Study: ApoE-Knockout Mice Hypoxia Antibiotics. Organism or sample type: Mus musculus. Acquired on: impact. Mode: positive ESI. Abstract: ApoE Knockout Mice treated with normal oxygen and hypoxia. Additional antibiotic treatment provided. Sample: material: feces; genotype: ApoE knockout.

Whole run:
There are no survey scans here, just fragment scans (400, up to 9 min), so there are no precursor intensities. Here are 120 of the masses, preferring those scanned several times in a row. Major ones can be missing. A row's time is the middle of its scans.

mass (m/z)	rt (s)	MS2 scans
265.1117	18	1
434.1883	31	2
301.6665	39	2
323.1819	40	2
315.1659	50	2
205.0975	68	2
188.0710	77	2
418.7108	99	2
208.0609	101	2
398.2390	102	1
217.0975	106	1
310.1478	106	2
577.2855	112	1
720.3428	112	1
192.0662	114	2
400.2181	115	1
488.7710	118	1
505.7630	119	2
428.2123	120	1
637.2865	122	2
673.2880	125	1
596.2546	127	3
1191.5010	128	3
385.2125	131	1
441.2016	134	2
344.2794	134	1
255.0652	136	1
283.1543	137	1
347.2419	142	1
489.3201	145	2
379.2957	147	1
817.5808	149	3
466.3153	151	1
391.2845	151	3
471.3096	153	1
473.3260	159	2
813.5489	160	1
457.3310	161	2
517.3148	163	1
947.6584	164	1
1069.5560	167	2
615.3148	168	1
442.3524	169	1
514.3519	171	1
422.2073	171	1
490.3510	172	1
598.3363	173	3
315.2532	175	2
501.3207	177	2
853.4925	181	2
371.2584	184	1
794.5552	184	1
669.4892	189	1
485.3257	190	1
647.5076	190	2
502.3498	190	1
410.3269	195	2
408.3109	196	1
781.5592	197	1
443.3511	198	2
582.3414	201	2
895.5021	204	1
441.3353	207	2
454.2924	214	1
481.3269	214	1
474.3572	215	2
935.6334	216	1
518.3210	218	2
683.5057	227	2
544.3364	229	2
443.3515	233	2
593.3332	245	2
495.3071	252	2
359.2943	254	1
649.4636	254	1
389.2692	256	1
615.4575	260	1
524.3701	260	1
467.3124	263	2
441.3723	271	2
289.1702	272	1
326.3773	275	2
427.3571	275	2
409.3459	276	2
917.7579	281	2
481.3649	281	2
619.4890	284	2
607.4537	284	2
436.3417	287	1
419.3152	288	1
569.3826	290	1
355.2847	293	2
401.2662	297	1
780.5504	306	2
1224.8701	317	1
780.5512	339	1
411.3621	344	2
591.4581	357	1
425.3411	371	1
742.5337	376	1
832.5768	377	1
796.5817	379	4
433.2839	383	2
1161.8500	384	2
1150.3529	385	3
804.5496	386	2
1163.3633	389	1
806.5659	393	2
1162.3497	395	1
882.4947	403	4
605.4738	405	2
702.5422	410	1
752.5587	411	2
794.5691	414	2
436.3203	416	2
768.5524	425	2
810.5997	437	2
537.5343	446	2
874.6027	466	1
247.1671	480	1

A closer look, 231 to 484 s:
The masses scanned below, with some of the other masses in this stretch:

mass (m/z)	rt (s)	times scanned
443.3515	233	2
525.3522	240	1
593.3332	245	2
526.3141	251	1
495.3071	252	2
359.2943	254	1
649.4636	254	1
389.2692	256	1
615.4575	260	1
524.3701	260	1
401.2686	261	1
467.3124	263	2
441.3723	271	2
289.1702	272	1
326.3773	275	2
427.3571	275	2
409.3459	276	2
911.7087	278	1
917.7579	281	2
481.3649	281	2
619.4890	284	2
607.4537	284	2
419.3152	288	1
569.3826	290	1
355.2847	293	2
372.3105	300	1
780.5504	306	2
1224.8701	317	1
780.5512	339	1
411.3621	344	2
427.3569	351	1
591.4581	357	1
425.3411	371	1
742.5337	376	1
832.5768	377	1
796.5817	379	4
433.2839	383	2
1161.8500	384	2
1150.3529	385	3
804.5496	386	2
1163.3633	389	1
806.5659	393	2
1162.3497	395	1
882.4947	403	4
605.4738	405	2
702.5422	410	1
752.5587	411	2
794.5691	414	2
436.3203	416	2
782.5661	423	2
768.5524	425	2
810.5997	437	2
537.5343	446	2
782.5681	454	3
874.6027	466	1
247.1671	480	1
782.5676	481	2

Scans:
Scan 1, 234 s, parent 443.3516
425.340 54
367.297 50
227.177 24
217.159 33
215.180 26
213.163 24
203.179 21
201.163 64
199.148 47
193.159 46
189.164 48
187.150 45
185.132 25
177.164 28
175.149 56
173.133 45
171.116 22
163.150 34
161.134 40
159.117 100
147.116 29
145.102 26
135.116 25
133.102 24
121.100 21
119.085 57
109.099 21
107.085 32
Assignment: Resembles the [M+H]+ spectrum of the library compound (C=C(C)C1CCC2(C(=O)O)CCC3(C)C(CCC4C5(C)CCC(=O)C(C)(C)C5C(O)CC43C)C12, m/z 471.3469); the precursor differs by -CO. Ion C29H47O3+, neutral C29H46O3. The formula is firmer than the structure.
Assigned peaks: 425.340 C29H45O2+ (H2O lost); 217.159 C15H21O+; 215.180 C16H23+; 213.163 C16H21+; 203.179 C15H23+; 201.163 C15H21+; 199.148 C15H19+; 193.159 C13H21O+; 189.164 C14H21+; 187.150 C14H19+; 185.132 C14H17+; 177.164 C13H21+; 175.149 C13H19+; 173.133 C13H17+; 171.116 C13H15+; 161.134 C12H17+; 159.117 C12H15+; 147.116 C11H15+; 145.102 C11H13+; 135.116 C10H15+; 133.102 C10H13+; 121.100 C9H13+; 119.085 C9H11+; 107.085 C8H11+

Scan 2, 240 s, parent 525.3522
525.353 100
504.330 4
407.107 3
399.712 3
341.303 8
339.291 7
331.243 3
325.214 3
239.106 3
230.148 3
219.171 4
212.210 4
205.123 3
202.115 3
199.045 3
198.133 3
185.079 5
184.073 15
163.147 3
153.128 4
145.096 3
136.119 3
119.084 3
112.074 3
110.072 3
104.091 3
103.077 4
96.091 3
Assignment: By mass alone: 153.128 C10H17O+.

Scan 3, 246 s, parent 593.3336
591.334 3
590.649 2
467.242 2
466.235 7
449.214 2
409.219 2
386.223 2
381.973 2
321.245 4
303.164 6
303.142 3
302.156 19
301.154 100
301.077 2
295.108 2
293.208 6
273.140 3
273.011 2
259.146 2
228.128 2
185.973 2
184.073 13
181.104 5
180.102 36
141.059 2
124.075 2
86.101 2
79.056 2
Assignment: Ion C33H45N4O6+, likely [M+H]+ of C33H44N4O6; structure open. Estimated probability 0.93.
Chance of each structure for C33H44N4O6 [M+H]+: Urobilinogen, CCC1=C(C)C(Cc2[nH]c(Cc3[nH]c(CC4NC(=O)C(C)=C4CC)c(C)c3CCC(=O)O)c(CCC(=O)O)c2C)NC1=O: 0.45; none of these: 0.55
Assigned peaks: 303.164 C12H23N4O5+; 301.154 C17H21N2O3+; 293.208 C13H29N2O5+; 180.102 C10H14NO2+

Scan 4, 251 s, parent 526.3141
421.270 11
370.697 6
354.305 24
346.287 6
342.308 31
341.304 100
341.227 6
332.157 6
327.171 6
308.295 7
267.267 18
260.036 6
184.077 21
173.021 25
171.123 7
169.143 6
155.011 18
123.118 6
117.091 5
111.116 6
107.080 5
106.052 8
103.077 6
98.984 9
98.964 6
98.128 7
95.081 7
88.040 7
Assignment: Composition C24H49NO9P+; not identified further. Estimated probability 0.99.
Assigned peaks: 421.270 C21H42O6P+ (C3H7NO3 lost); 341.304 C21H41O3+ (C3H8NO6P lost); 308.295 C20H38NO+; 267.267 C18H35O+; 173.021 C3H10O6P+; 155.011 C3H8O5P+; 123.118 C9H15+; 117.091 C6H13O2+; 111.116 C8H15+; 98.984 H4O4P+; 88.040 C3H6NO2+

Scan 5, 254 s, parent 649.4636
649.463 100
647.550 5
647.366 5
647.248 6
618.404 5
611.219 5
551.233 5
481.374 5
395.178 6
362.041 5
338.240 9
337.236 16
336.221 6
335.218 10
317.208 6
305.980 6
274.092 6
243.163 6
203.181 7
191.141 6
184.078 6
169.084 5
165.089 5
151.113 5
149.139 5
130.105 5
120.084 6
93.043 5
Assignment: By mass alone: 151.113 C10H15O+, 149.139 C5H17N4O+.

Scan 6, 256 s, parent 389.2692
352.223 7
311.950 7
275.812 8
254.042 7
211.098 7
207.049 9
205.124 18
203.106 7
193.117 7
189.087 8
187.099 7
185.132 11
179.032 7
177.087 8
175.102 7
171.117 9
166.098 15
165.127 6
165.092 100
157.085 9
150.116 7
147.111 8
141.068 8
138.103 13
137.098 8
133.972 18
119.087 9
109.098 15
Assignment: Tentative composition C24H37O4+. Estimated probability 0.90.
Assigned peaks: 211.098 C11H15O4+ (C13H22 lost); 203.106 C13H15O2+ (C11H22O2 lost); 185.132 C14H17+; 171.117 C13H15+; 165.127 C11H17O+; 165.092 C10H13O2+; 157.085 C8H13O3+; 119.087 C9H11+

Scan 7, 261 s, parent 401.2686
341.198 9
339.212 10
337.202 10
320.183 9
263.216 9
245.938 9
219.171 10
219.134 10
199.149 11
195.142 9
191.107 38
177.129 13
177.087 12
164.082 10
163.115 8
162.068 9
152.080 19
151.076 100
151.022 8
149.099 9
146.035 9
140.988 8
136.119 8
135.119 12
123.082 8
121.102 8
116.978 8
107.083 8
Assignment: Composition C25H37O4+; not identified further. Estimated probability 0.91.
Chance of each structure for C25H36O4 [M+H]+: 11'-carboxy-gamma-tocotrienol, CC(=CCCC1(C)CCc2cc(O)c(C)c(C)c2O1)CCC=C(C)CCC(=O)O: 0.34; CCOC(=O)C(=CCCC(C)=CCc1cc(OC)ccc1OC)CCC=C(C)C: 0.11; none of these: 0.55
Assigned peaks: 199.149 C15H19+; 191.107 C12H15O2+; 164.082 C10H12O2+•; 151.076 C9H11O2+; 121.102 C9H13+

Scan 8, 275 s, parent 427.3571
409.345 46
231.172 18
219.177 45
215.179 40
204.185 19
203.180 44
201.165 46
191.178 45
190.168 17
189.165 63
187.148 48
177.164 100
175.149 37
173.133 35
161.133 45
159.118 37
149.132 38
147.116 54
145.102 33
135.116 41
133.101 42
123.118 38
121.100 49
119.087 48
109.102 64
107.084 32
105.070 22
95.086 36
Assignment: Composition C29H47O2+; not identified further. Estimated probability 1.00.
Assigned peaks: 409.345 C29H45O+ (H2O lost); 215.179 C16H23+; 203.180 C15H23+; 201.165 C15H21+; 191.178 C14H23+; 189.165 C14H21+; 187.148 C14H19+; 177.164 C13H21+; 175.149 C13H19+; 173.133 C13H17+; 161.133 C12H17+; 159.118 C12H15+; 149.132 C11H17+; 147.116 C11H15+; 145.102 C11H13+; 135.116 C10H15+; 133.101 C10H13+; 123.118 C9H15+; 121.100 C9H13+; 119.087 C9H11+; 109.102 C8H13+; 105.070 C8H9+; 95.086 C7H11+

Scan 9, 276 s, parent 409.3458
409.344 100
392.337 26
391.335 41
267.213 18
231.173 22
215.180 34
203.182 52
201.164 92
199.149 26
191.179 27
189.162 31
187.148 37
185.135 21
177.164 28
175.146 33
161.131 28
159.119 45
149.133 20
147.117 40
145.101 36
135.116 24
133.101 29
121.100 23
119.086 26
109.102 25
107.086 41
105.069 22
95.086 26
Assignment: Composition C29H45O+; not identified further. Estimated probability 1.00.
Assigned peaks: 409.344 C29H45O+ (precursor); 391.335 C29H43+ (H2O lost); 231.173 C16H23O+ (C13H22 lost); 215.180 C16H23+ (C13H22O lost); 201.164 C15H21+; 199.149 C15H19+; 191.179 C14H23+; 187.148 C14H19+; 177.164 C13H21+; 149.133 C11H17+; 147.117 C11H15+; 145.101 C11H13+; 133.101 C10H13+; 121.100 C9H13+; 119.086 C9H11+; 109.102 C8H13+; 107.086 C8H11+; 105.069 C8H9+; 95.086 C7H11+

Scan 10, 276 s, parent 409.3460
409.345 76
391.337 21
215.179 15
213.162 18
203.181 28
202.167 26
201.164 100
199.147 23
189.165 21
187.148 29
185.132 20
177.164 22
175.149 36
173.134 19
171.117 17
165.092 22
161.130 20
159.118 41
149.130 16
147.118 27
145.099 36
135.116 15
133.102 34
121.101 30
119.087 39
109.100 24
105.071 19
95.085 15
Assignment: Composition C29H45O+; not identified further. Estimated probability 1.00.
Assigned peaks: 409.345 C29H45O+ (precursor); 391.337 C29H43+ (H2O lost); 215.179 C16H23+ (C13H22O lost); 203.181 C15H23+; 201.164 C15H21+; 199.147 C15H19+; 189.165 C14H21+; 187.148 C14H19+; 185.132 C14H17+; 177.164 C13H21+; 175.149 C13H19+; 173.134 C13H17+; 171.117 C13H15+; 159.118 C12H15+; 147.118 C11H15+; 135.116 C10H15+; 133.102 C10H13+; 121.101 C9H13+; 119.087 C9H11+; 109.100 C8H13+; 105.071 C8H9+; 95.085 C7H11+

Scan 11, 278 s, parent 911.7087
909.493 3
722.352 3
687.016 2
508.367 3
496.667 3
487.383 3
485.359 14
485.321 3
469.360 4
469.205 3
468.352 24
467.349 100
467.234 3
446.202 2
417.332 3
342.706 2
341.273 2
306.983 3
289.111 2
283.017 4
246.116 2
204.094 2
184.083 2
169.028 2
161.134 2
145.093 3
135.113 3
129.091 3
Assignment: Composition C58H96NaO6+; not identified further. This ion alone may not settle the call. Estimated probability 0.96.
Assigned peaks: 485.359 C29H50NaO4+

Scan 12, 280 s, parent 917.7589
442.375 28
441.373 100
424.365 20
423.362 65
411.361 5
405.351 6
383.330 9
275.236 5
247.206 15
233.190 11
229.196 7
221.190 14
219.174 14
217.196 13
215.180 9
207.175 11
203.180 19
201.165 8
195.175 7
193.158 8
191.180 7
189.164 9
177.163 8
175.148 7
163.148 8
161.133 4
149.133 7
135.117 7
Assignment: Composition C60H101O6+; not identified further. Estimated probability 0.97.
Assigned peaks: 441.373 C30H49O2+; 423.362 C30H47O+; 411.361 C29H47O+; 405.351 C30H45+; 383.330 C27H43O+; 275.236 C19H31O+; 247.206 C17H27O+; 233.190 C16H25O+; 229.196 C17H25+; 221.190 C15H25O+; 219.174 C15H23O+; 217.196 C16H25+; 215.180 C16H23+; 207.175 C14H23O+; 203.180 C15H23+; 201.165 C15H21+; 195.175 C13H23O+; 193.158 C13H21O+; 191.180 C14H23+; 189.164 C14H21+; 177.163 C13H21+; 175.148 C13H19+; 163.148 C12H19+; 161.133 C12H17+; 149.133 C11H17+; 135.117 C10H15+

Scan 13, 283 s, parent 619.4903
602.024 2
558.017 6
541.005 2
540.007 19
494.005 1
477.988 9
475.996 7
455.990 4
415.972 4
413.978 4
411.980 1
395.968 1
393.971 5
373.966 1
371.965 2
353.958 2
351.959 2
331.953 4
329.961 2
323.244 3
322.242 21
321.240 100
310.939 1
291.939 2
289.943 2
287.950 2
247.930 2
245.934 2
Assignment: Composition C36H68NaO6+; not identified further. Estimated probability 0.90.
Assigned peaks: 321.240 C18H34NaO3+

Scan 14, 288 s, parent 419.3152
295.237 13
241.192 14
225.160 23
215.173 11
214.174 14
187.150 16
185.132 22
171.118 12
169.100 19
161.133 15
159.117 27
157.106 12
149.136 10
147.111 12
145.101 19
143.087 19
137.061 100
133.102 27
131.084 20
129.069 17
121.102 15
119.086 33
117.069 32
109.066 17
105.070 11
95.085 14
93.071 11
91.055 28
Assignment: Ion C26H43O4+, likely [M+H]+ of C26H42O4; structure open. Estimated probability 0.84.
Chance of each structure for C26H42O4 [M+H]+: Maxacalcitol, C=C1C(=CC=C2CCCC3(C)C2CCC3C(C)OCCC(C)(C)O)CC(O)CC1O: 0.20; none of these: 0.80
Assigned peaks: 185.132 C14H17+; 161.133 C12H17+; 159.117 C12H15+; 145.101 C11H13+; 137.061 C8H9O2+; 133.102 C10H13+; 129.069 C10H9+; 121.102 C9H13+; 119.086 C9H11+; 117.069 C9H9+; 105.070 C8H9+; 95.085 C7H11+; 93.071 C7H9+; 91.055 C7H7+

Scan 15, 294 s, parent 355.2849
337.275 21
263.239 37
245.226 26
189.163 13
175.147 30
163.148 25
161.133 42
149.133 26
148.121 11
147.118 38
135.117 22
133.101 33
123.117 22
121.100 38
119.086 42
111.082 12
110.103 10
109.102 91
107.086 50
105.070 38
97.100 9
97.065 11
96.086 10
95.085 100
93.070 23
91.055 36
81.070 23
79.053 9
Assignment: Ion C21H39O4+, likely [M+H]+ of C21H38O4; structure open. Estimated probability 0.98. Likely class: Fatty Acyls.
Assigned peaks: 337.275 C21H37O3+ (H2O lost); 245.226 C18H29+; 189.163 C14H21+; 175.147 C13H19+; 163.148 C12H19+ (C9H20O4 lost); 161.133 C12H17+; 149.133 C11H17+; 147.118 C11H15+; 135.117 C10H15+; 133.101 C10H13+; 123.117 C9H15+; 119.086 C9H11+; 111.082 C7H11O+; 109.102 C8H13+; 107.086 C8H11+; 105.070 C8H9+; 97.100 C7H13+; 97.065 C6H9O+; 95.085 C7H11+; 93.070 C7H9+; 91.055 C7H7+; 81.070 C6H9+

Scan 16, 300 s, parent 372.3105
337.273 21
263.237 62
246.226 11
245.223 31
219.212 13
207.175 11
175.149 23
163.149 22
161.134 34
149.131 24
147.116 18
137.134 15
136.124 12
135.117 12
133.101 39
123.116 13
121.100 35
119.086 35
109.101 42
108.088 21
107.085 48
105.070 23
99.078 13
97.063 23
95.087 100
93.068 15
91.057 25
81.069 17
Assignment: C21H38O4, [M+NH4]+: MG 18:2 or an isomer (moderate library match).
Assigned peaks: 337.273 C21H37O3+ (H2O + NH3 lost); 263.237 C18H31O+; 175.149 C13H19+; 163.149 C12H19+; 161.134 C12H17+; 135.117 C10H15+; 133.101 C10H13+; 119.086 C9H11+; 109.101 C8H13+; 107.085 C8H11+; 105.070 C8H9+; 95.087 C7H11+; 81.069 C6H9+

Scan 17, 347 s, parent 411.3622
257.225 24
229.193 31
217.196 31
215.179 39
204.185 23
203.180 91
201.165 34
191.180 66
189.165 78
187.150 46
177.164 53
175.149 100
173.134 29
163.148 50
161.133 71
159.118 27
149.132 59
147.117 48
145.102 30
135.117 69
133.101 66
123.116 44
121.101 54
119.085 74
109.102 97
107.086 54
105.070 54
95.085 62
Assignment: Ion C29H47O+, likely [M+H]+ of C29H46O; structure open. Estimated probability 0.83.
Chance of each structure for C29H46O [M+H]+: CC1(C)CCC2CCC3(C)C(=CCC4C5(C)CCC(=O)C(C)(C)C5CCC43C)C2C1: 0.29; CC1CCC2(C)CCC3(C)C(=CCC4C5(C)CCC(=O)C(C)C5CCC43C)C2C1C: 0.03; none of these: 0.68
Assigned peaks: 257.225 C19H29+ (C10H18O lost); 217.196 C16H25+ (C13H22O lost); 215.179 C16H23+ (C13H24O lost); 203.180 C15H23+; 201.165 C15H21+; 191.180 C14H23+; 189.165 C14H21+; 187.150 C14H19+; 177.164 C13H21+; 175.149 C13H19+; 173.134 C13H17+; 163.148 C12H19+; 161.133 C12H17+; 159.118 C12H15+; 149.132 C11H17+; 147.117 C11H15+; 145.102 C11H13+; 135.117 C10H15+; 133.101 C10H13+; 123.116 C9H15+; 121.101 C9H13+; 119.085 C9H11+; 109.102 C8H13+; 107.086 C8H11+; 105.070 C8H9+; 95.085 C7H11+

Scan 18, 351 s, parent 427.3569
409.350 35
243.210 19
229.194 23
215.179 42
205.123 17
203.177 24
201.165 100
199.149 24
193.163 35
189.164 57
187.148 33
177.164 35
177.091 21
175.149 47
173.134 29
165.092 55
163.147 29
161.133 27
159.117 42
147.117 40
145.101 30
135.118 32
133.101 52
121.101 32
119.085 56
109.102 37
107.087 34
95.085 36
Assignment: Composition C29H47O2+; not identified further. Estimated probability 1.00.
Assigned peaks: 409.350 C29H45O+ (H2O lost); 243.210 C18H27+ (C11H20O2 lost); 229.194 C17H25+ (C12H22O2 lost); 215.179 C16H23+; 205.123 C13H17O2+; 201.165 C15H21+; 199.149 C15H19+; 189.164 C14H21+; 187.148 C14H19+; 177.164 C13H21+; 177.091 C11H13O2+; 175.149 C13H19+; 173.134 C13H17+; 165.092 C10H13O2+; 161.133 C12H17+; 159.117 C12H15+; 147.117 C11H15+; 145.101 C11H13+; 135.118 C10H15+; 133.101 C10H13+; 121.101 C9H13+; 119.085 C9H11+; 109.102 C8H13+; 107.087 C8H11+; 95.085 C7H11+

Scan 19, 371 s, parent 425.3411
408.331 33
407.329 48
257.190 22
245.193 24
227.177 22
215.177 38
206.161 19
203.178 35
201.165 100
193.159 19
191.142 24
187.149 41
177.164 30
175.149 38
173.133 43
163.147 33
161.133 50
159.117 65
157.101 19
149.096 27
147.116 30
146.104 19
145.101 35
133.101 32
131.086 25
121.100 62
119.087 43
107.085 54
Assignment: Composition C29H45O2+; not identified further. Estimated probability 1.00.
Assigned peaks: 407.329 C29H43O+ (H2O lost); 257.190 C18H25O+ (C11H20O lost); 201.165 C15H21+; 193.159 C13H21O+; 187.149 C14H19+; 177.164 C13H21+; 175.149 C13H19+; 173.133 C13H17+; 163.147 C12H19+; 161.133 C12H17+; 159.117 C12H15+; 157.101 C12H13+; 149.096 C10H13O+; 147.116 C11H15+; 145.101 C11H13+; 133.101 C10H13+; 131.086 C10H11+; 121.100 C9H13+; 119.087 C9H11+; 107.085 C8H11+

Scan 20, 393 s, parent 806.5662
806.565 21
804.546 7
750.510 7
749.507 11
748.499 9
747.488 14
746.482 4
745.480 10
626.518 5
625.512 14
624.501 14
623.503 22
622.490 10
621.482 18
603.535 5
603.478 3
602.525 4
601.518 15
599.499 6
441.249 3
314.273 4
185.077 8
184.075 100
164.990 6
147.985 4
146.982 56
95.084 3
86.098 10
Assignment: Ion C46H81NO8P+, likely [M+H]+ of C46H80NO8P; structure open. Estimated probability 0.90.
Assigned peaks: 806.565 C46H81NO8P+ (precursor); 750.510 C42H73NO8P+ (C4H8 lost); 749.507 C43H74O8P+ (C3H7N lost); 621.482 C34H70O7P+ (C12H11NO lost); 603.535 C39H71O4+; 601.518 C39H69O4+; 86.098 C5H12N+

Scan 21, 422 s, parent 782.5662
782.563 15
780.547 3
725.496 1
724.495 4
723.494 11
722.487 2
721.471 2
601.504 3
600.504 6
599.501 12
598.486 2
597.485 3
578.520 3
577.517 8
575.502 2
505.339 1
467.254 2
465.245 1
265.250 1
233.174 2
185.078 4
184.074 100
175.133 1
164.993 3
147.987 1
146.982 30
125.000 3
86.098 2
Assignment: Composition C42H82NNaO8P+; not identified further. Estimated probability 0.97.
Assigned peaks: 782.563 C42H82NNaO8P+ (precursor); 723.494 C39H73NaO8P+ (C3H9N lost); 146.982 C2H5NaO4P+

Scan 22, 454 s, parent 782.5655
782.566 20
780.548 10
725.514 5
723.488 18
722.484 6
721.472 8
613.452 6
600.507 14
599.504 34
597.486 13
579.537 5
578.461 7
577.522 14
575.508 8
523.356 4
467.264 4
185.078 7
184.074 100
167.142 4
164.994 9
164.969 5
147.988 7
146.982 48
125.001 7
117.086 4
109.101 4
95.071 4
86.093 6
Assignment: Composition C42H82NNaO8P+; not identified further. Estimated probability 0.97.
Assigned peaks: 782.566 C42H82NNaO8P+ (precursor); 725.514 C39H75NaO8P+ (C3H7N lost); 579.537 C37H71O4+; 523.356 C28H53NaO5P+; 167.142 C11H19O+; 146.982 C2H5NaO4P+; 109.101 C8H13+

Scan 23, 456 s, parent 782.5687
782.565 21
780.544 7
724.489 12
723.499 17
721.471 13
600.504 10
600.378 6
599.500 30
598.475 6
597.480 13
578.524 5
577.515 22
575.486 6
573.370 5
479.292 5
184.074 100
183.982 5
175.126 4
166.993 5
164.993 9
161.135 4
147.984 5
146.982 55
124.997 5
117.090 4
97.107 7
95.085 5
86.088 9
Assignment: Composition C42H82NNaO8P+; not identified further. Estimated probability 1.00. Likely class: Glycerophospholipids.
Assigned peaks: 782.565 C42H82NNaO8P+ (precursor); 724.489 C38H72NNaO8P+ (C4H10 lost); 723.499 C39H73NaO8P+ (C3H9N lost); 479.292 C25H45NaO5P+; 164.993 C2H7NaO5P+; 146.982 C2H5NaO4P+; 117.090 C6H13O2+; 95.085 C7H11+

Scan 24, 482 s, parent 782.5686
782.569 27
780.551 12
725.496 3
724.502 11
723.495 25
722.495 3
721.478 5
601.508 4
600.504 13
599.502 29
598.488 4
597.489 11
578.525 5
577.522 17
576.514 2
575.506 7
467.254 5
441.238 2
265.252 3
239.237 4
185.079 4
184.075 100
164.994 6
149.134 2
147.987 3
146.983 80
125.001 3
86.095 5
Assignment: Composition C42H82NNaO8P+; not identified further. Estimated probability 1.00.
Assigned peaks: 782.569 C42H82NNaO8P+ (precursor); 723.495 C39H73NaO8P+ (C3H9N lost); 467.254 C23H41NaO6P+; 239.237 C16H31O+; 184.075 C12H10NO+; 146.983 C2H5NaO4P+

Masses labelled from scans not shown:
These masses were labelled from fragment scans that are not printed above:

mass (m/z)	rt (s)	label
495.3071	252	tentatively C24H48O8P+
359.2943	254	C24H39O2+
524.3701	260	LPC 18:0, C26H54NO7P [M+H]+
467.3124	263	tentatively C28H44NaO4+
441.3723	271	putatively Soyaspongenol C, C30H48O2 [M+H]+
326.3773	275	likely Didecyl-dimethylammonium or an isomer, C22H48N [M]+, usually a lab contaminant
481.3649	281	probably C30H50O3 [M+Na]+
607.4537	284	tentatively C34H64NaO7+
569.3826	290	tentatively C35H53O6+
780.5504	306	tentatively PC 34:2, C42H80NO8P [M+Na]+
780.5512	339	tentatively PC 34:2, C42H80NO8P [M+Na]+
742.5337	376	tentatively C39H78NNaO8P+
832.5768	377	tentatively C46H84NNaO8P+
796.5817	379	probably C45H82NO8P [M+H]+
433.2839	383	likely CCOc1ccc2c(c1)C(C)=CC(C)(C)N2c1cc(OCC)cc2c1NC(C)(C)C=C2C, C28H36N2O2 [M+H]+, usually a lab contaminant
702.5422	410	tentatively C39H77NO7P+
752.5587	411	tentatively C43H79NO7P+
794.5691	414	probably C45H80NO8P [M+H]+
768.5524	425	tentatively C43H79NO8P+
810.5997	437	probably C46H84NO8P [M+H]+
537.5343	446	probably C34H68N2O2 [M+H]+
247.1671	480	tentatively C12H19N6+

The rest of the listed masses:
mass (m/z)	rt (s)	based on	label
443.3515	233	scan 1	probably C29H46O3 [M+H]+
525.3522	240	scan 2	unknown
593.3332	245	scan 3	probably C33H44N4O6 [M+H]+
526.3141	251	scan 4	C24H49NO9P+
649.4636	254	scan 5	unknown
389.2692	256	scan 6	tentatively C24H37O4+
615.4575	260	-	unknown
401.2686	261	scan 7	C25H37O4+
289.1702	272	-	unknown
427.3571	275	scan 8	C29H47O2+
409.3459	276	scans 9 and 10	C29H45O+
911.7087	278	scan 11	probably C58H96NaO6+
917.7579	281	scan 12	C60H101O6+
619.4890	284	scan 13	C36H68NaO6+
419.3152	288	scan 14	probably C26H42O4 [M+H]+
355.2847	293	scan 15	probably C21H38O4 [M+H]+
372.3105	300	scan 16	tentatively MG 18:2 or an isomer, C21H38O4 [M+NH4]+
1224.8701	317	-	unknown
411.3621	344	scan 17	probably C29H46O [M+H]+
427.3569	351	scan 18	C29H47O2+
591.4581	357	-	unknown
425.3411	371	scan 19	C29H45O2+
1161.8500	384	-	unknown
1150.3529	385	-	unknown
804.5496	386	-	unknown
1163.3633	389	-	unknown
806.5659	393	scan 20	probably C46H80NO8P [M+H]+
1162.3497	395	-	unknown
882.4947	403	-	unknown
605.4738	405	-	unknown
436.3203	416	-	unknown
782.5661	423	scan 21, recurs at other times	C42H82NNaO8P+ (perhaps background, or a peak's tail)
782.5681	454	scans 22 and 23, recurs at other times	C42H82NNaO8P+ (perhaps background, or a peak's tail)
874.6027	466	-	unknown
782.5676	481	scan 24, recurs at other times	C42H82NNaO8P+ (perhaps background, or a peak's tail)